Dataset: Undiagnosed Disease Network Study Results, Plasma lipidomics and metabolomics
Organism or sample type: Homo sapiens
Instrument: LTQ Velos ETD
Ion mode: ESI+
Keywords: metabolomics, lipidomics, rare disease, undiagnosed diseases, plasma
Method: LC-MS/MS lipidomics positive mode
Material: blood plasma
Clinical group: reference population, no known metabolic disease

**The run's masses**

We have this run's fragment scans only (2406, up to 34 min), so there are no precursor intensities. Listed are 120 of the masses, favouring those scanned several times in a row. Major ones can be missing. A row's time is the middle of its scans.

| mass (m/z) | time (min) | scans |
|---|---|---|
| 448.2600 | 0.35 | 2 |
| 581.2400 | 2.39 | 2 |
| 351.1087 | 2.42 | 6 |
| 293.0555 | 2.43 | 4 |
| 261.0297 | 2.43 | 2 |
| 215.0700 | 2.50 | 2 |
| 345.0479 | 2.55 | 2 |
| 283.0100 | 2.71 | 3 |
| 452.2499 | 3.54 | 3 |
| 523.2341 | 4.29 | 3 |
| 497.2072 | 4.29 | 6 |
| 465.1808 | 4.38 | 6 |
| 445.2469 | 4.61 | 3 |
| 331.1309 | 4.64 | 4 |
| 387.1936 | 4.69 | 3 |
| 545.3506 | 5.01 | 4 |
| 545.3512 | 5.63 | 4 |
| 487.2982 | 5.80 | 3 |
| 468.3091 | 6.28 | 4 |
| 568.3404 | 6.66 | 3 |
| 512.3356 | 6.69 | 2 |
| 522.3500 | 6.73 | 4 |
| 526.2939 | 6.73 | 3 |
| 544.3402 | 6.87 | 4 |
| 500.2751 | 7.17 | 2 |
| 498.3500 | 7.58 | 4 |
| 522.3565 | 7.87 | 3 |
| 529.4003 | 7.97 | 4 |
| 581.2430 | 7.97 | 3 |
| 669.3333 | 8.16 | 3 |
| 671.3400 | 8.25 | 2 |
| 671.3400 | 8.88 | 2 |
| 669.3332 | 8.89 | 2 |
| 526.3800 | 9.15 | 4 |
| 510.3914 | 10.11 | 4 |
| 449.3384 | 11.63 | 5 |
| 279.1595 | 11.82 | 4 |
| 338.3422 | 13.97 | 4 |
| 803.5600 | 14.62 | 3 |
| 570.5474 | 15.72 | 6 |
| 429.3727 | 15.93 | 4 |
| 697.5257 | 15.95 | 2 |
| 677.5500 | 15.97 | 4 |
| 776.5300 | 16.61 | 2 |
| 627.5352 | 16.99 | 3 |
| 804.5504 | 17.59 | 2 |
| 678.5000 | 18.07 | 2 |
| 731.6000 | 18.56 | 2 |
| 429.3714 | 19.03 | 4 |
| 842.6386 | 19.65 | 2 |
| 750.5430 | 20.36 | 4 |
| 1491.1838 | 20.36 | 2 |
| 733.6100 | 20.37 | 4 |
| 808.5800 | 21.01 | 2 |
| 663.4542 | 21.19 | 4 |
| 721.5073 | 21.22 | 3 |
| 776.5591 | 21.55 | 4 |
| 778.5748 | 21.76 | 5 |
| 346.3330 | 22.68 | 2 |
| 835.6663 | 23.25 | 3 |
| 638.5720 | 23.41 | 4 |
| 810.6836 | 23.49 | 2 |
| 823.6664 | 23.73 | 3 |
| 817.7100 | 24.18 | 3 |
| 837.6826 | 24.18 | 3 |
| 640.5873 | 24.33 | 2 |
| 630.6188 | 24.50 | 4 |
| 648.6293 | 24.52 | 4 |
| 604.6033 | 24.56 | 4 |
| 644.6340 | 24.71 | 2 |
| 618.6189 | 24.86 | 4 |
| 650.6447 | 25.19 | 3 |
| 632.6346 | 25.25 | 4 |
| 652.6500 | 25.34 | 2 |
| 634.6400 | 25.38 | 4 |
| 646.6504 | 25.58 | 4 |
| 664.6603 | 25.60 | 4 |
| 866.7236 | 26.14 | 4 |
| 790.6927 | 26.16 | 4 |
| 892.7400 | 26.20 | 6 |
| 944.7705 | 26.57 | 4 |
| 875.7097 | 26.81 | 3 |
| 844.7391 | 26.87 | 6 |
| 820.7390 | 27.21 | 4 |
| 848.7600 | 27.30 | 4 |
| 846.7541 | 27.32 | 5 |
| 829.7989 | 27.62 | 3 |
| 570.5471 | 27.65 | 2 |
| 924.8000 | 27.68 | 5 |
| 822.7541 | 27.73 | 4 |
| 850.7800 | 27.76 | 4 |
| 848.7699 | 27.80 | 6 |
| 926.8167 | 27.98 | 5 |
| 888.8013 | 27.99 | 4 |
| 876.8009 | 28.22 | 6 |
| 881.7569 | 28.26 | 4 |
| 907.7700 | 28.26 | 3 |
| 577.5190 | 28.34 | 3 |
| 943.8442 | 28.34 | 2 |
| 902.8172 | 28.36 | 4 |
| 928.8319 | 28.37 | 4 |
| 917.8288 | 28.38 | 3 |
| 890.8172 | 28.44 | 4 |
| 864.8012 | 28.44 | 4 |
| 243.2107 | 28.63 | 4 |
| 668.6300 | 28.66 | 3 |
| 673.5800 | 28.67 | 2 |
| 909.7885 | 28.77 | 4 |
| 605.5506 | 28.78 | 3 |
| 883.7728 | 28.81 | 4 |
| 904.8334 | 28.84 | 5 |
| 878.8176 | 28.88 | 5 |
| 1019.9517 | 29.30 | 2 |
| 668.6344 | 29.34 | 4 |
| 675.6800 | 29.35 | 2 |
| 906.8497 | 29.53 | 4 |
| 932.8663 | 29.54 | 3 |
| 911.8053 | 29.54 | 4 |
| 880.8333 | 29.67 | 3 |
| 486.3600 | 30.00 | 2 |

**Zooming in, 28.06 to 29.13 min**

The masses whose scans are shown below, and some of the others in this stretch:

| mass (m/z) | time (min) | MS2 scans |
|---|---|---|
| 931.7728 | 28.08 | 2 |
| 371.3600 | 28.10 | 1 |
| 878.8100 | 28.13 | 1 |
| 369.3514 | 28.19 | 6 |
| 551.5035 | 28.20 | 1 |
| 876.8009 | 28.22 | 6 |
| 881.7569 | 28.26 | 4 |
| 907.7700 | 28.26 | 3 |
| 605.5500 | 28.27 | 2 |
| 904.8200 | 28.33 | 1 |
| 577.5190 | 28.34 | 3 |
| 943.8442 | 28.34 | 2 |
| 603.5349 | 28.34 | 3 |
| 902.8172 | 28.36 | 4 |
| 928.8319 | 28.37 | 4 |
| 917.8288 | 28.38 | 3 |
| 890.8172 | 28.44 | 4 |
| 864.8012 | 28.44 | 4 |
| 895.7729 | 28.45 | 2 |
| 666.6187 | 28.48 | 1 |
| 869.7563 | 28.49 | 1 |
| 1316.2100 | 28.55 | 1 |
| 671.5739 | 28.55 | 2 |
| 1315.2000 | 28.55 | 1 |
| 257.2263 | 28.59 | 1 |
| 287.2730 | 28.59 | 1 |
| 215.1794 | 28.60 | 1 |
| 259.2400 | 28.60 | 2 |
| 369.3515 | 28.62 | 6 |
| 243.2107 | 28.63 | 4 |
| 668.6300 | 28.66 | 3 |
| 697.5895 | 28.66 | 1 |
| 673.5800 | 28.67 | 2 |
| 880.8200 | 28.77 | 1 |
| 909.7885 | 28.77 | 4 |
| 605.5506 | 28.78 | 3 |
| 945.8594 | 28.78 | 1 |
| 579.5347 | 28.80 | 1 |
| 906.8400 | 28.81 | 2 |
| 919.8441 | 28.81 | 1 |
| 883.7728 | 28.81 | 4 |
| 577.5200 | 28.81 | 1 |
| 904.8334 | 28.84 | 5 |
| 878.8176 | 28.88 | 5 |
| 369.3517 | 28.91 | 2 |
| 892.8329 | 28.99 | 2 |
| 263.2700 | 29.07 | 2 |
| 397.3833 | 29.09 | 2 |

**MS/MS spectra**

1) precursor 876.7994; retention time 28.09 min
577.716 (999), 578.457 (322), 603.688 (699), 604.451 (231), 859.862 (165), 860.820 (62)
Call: Composition C55H106NO6+; not identified further. A better scan would help confirm this.

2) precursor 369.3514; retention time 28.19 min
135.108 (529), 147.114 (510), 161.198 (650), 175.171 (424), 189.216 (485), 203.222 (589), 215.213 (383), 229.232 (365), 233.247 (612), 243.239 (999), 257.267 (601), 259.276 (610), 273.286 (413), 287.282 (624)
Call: Composition C27H45+; not identified further. A better scan would help confirm this. Some main peaks are unassigned, so the spectrum may be mixed.

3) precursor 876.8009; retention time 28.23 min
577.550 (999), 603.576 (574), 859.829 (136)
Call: Composition C55H106NO6+; not identified further. A better scan would help confirm this.

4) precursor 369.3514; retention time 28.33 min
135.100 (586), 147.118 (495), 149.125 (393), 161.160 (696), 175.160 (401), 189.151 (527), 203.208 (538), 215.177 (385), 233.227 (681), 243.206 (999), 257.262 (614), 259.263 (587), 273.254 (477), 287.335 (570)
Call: Tentative composition C27H45+. A better scan would help confirm this. Some main peaks are unassigned, so the spectrum may be mixed.

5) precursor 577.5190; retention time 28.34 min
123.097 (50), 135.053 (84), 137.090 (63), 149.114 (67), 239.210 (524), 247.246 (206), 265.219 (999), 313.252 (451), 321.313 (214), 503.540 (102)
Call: Composition C37H69O4+; not identified further. A better scan would help confirm this.

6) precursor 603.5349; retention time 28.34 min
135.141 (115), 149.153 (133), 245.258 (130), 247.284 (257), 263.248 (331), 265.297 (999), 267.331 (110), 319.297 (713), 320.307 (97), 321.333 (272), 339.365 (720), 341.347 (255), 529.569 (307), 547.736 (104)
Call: Tentative composition C39H71O4+.

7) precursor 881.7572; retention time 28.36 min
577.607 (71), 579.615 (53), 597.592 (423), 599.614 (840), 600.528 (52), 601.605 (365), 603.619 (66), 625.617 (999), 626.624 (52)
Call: Composition C55H102NaO6+; not identified further. A better scan would help confirm this.

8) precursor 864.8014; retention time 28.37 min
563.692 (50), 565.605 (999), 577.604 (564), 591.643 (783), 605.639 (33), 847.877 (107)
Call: Tentative composition C54H106NO6+. A better scan would help confirm this.

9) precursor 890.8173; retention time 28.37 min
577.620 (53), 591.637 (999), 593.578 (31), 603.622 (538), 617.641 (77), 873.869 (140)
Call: Tentative composition C56H108NO6+. A better scan would help confirm this.

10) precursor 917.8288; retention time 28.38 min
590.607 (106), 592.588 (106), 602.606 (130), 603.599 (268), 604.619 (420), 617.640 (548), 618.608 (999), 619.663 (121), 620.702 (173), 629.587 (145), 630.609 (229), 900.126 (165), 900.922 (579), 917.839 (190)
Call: Tentative composition C57H109N2O6+. This ion alone may not settle the call. Estimated probability 0.84.
Assigned peaks:
- 629.587 = C42H77O3+
- 630.609 = C41H78N2O2+•
- 917.839 = C57H109N2O6+ (precursor)

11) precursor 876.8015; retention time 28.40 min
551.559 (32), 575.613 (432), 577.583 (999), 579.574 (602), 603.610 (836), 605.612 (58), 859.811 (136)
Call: Tentative composition C55H106NO6+. Estimated probability 0.86.
Assigned peaks:
- 575.613 = C40H79O+
- 579.574 = C38H75O3+
- 603.610 = C41H79O2+

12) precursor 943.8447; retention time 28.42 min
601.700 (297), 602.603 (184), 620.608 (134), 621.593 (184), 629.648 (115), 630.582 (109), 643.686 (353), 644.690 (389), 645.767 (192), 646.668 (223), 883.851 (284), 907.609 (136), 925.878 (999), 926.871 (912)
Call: Tentative composition C59H111N2O6+. This ion alone may not settle the call.

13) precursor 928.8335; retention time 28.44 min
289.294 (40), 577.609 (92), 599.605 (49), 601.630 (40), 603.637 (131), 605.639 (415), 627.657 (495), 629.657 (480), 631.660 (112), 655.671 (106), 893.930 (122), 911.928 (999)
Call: Tentative composition C59H110NO6+. A better scan would help confirm this.

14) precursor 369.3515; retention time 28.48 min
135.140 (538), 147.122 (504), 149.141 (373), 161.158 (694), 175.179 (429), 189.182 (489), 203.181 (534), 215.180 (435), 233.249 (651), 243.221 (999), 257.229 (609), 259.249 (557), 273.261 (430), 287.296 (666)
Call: Tentative composition C27H45+. A better scan would help confirm this. Some main peaks are unassigned, so the spectrum may be mixed.

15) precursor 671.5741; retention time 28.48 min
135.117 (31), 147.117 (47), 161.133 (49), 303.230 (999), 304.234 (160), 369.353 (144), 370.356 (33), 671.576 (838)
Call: A weak lead: CE 18:2, C45H76O2, [M+Na]+. Estimated probability 0.57.
Assigned peaks:
- 147.117 = C11H15+
- 161.133 = C12H17+
- 303.230 = C18H32NaO2+
- 369.353 = C27H45+
- 671.576 = C45H76NaO2+ (precursor)

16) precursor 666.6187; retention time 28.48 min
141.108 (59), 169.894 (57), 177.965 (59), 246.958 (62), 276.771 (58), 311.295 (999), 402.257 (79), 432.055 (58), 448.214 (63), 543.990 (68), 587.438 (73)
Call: Elutes with scan 15, and the two masses fit one molecule, C45H76O2, as [M+Na]+ there and [M+NH4]+ here. A weak lead: CE 18:2, C45H76O2, [M+NH4]+. A better scan would help confirm this. Estimated probability 0.54.
Assigned peaks:
- 311.295 = C20H39O2+

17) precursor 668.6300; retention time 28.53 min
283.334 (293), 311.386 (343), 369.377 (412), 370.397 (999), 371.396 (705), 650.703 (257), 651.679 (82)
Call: Tentative composition C45H82NO2+. A better scan would help confirm this. Some main peaks are unassigned, so the spectrum may be mixed.

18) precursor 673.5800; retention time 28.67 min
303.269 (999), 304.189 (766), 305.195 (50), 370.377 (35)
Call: A weak lead: CE 18:2, C45H76O2, [M+Na]+. What was isolated is the M+2 isotope of that ion. Estimated probability 0.50.

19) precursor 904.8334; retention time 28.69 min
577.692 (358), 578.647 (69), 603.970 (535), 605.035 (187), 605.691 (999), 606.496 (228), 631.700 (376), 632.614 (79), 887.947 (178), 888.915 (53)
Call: Tentative composition C57H110NO6+.

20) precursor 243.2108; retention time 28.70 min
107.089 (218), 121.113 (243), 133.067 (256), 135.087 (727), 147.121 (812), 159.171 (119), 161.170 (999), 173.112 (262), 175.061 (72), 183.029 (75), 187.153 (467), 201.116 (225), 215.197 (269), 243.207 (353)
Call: Composition C18H27+; not identified further. A better scan would help confirm this. Some main peaks are unassigned, so the spectrum may be mixed.

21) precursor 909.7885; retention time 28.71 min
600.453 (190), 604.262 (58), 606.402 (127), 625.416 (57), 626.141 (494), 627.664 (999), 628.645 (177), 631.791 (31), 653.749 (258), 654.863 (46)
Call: Composition C57H106NaO6+; not identified further. A better scan would help confirm this.

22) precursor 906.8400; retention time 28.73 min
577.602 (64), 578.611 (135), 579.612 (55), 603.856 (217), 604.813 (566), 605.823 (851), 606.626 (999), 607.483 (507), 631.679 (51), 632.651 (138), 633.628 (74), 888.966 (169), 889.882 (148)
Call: Tentative composition C57H110NO6+. What was isolated is the M+2 isotope of that ion.

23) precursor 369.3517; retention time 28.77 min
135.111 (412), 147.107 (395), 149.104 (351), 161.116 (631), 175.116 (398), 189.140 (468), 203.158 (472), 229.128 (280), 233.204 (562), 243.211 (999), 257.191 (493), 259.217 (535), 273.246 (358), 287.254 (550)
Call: Tentative composition C27H45+. Some main peaks are unassigned, so the spectrum may be mixed.

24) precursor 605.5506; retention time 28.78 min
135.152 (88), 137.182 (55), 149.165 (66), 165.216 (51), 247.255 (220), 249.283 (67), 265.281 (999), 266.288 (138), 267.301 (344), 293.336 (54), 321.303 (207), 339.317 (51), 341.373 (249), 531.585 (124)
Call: Tentative composition C39H73O4+. A better scan would help confirm this.

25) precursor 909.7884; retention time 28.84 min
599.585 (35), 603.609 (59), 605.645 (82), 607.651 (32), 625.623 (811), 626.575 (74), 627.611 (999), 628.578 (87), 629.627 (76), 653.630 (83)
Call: Ion C57H106NaO6+, likely [M+Na]+ of C57H106O6; structure open. A better scan would help confirm this. Estimated probability 0.89.
Assigned peaks:
- 627.611 = C43H79O2+
- 629.627 = C43H81O2+

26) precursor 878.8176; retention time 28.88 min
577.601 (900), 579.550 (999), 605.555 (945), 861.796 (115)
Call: Composition C55H108NO6+; not identified further.

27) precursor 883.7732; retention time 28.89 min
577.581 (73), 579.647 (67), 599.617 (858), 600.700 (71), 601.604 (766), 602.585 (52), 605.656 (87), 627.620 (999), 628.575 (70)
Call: Composition C55H104NaO6+; not identified further. A better scan would help confirm this.

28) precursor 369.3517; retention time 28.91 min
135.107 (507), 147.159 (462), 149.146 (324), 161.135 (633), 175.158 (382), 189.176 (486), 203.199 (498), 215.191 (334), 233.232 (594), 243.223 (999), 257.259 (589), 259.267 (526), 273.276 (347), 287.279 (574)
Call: Composition C27H45+; not identified further. A better scan would help confirm this. Some main peaks are unassigned, so the spectrum may be mixed.

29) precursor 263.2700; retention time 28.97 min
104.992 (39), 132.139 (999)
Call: Tentative composition C14H35N2O2+. Estimated probability 0.74.
Assigned peaks:
- 132.139 = C7H18NO+

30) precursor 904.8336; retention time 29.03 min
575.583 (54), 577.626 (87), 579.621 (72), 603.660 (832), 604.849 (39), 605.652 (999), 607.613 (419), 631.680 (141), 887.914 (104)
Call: Elutes with scan 25, and together they fit one molecule, C57H106O6, as [M+Na]+ there and [M+NH4]+ here. The ion is then C57H110NO6+.

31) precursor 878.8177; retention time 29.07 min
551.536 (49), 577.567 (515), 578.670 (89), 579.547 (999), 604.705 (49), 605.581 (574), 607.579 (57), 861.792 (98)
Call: Tentative composition C55H108NO6+.

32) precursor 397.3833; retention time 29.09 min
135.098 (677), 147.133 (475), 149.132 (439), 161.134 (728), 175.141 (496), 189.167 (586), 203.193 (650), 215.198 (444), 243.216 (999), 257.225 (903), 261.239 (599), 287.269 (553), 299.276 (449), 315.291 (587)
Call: Tentative composition C29H49+. A better scan would help confirm this. Some main peaks are unassigned, so the spectrum may be mixed.

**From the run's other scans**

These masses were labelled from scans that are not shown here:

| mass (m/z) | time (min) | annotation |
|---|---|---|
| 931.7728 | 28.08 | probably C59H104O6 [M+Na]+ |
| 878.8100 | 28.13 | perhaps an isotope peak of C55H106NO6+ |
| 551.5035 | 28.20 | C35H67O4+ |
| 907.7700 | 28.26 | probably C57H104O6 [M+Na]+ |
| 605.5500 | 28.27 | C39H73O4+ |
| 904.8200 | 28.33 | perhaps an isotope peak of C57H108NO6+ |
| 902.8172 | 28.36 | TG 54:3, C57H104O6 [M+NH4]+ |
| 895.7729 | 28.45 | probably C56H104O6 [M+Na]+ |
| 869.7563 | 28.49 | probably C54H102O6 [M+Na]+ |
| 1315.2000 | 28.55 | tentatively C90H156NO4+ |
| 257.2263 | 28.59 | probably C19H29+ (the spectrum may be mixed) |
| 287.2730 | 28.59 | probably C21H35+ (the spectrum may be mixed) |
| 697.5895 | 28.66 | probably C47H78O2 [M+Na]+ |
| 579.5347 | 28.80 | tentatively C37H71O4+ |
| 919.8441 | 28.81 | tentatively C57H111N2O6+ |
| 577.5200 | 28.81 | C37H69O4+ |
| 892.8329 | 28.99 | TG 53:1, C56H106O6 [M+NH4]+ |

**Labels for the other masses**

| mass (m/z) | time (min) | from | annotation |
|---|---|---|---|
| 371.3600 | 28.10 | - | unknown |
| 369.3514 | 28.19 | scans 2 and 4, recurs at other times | probably C27H45+ (the spectrum may be mixed) (perhaps background, or a peak's tail) |
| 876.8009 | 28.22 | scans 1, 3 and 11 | probably C55H106NO6+ |
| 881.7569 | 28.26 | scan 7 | probably C55H102NaO6+ |
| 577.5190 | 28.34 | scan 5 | probably C37H69O4+ |
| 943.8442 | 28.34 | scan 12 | tentatively C59H111N2O6+ |
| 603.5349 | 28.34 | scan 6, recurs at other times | tentatively C39H71O4+ (perhaps background, or a peak's tail) |
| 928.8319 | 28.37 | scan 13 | tentatively C59H110NO6+ |
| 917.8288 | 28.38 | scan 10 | tentatively C57H109N2O6+ |
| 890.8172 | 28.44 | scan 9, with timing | probably [M+NH4]+ of the molecule that gives 895.7729 (C56H104O6) |
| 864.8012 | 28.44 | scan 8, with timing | probably [M+NH4]+ of the molecule that gives 869.7563 (C54H102O6) |
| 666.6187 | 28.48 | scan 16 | tentatively CE 18:2, C45H76O2 [M+NH4]+ |
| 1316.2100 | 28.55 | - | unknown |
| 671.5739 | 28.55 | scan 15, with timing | probably [M+Na]+ of the molecule that gives 666.6187 (tentatively CE 18:2) |
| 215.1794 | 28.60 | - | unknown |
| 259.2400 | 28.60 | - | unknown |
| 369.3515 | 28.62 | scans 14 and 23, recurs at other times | tentatively C27H45+ (the spectrum may be mixed) (perhaps background, or a peak's tail) |
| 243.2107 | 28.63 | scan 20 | probably C18H27+ (the spectrum may be mixed) |
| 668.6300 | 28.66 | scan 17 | tentatively C45H82NO2+ (the spectrum may be mixed) |
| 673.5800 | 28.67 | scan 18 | perhaps an isotope peak of C45H76NaO2+ |
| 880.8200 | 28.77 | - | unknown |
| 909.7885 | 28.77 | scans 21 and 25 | probably C57H106O6 [M+Na]+ |
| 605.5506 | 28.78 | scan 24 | tentatively C39H73O4+ |
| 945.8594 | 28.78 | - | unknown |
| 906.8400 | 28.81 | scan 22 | perhaps an isotope peak of C57H110NO6+ |
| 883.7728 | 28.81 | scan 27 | probably C55H104NaO6+ |
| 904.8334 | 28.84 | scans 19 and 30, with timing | probably [M+NH4]+ of the molecule that gives 909.7885 (C57H106O6) |
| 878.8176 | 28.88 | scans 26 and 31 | probably C55H108NO6+ |
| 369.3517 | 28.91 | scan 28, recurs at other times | probably C27H45+ (the spectrum may be mixed) (perhaps background, or a peak's tail) |
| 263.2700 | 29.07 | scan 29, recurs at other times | tentatively C14H35N2O2+ (perhaps background, or a peak's tail) |
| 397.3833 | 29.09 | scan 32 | tentatively C29H49+ (the spectrum may be mixed) |

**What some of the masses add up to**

- At 28.45 min, 2 masses probably come from one molecule, C56H104O6: 895.7729 [M+Na]+ and 890.8172 [M+NH4]+.
- At 28.48 min, 2 masses probably come from one molecule, tentatively CE 18:2 (C45H76O2): 666.6187 [M+NH4]+ and 671.5739 [M+Na]+.
- At 28.49 min, 2 masses probably come from one molecule, C54H102O6: 869.7563 [M+Na]+ and 864.8012 [M+NH4]+.
- At 28.77 min, 2 masses probably come from one molecule, C57H106O6: 909.7885 [M+Na]+ and 904.8334 [M+NH4]+.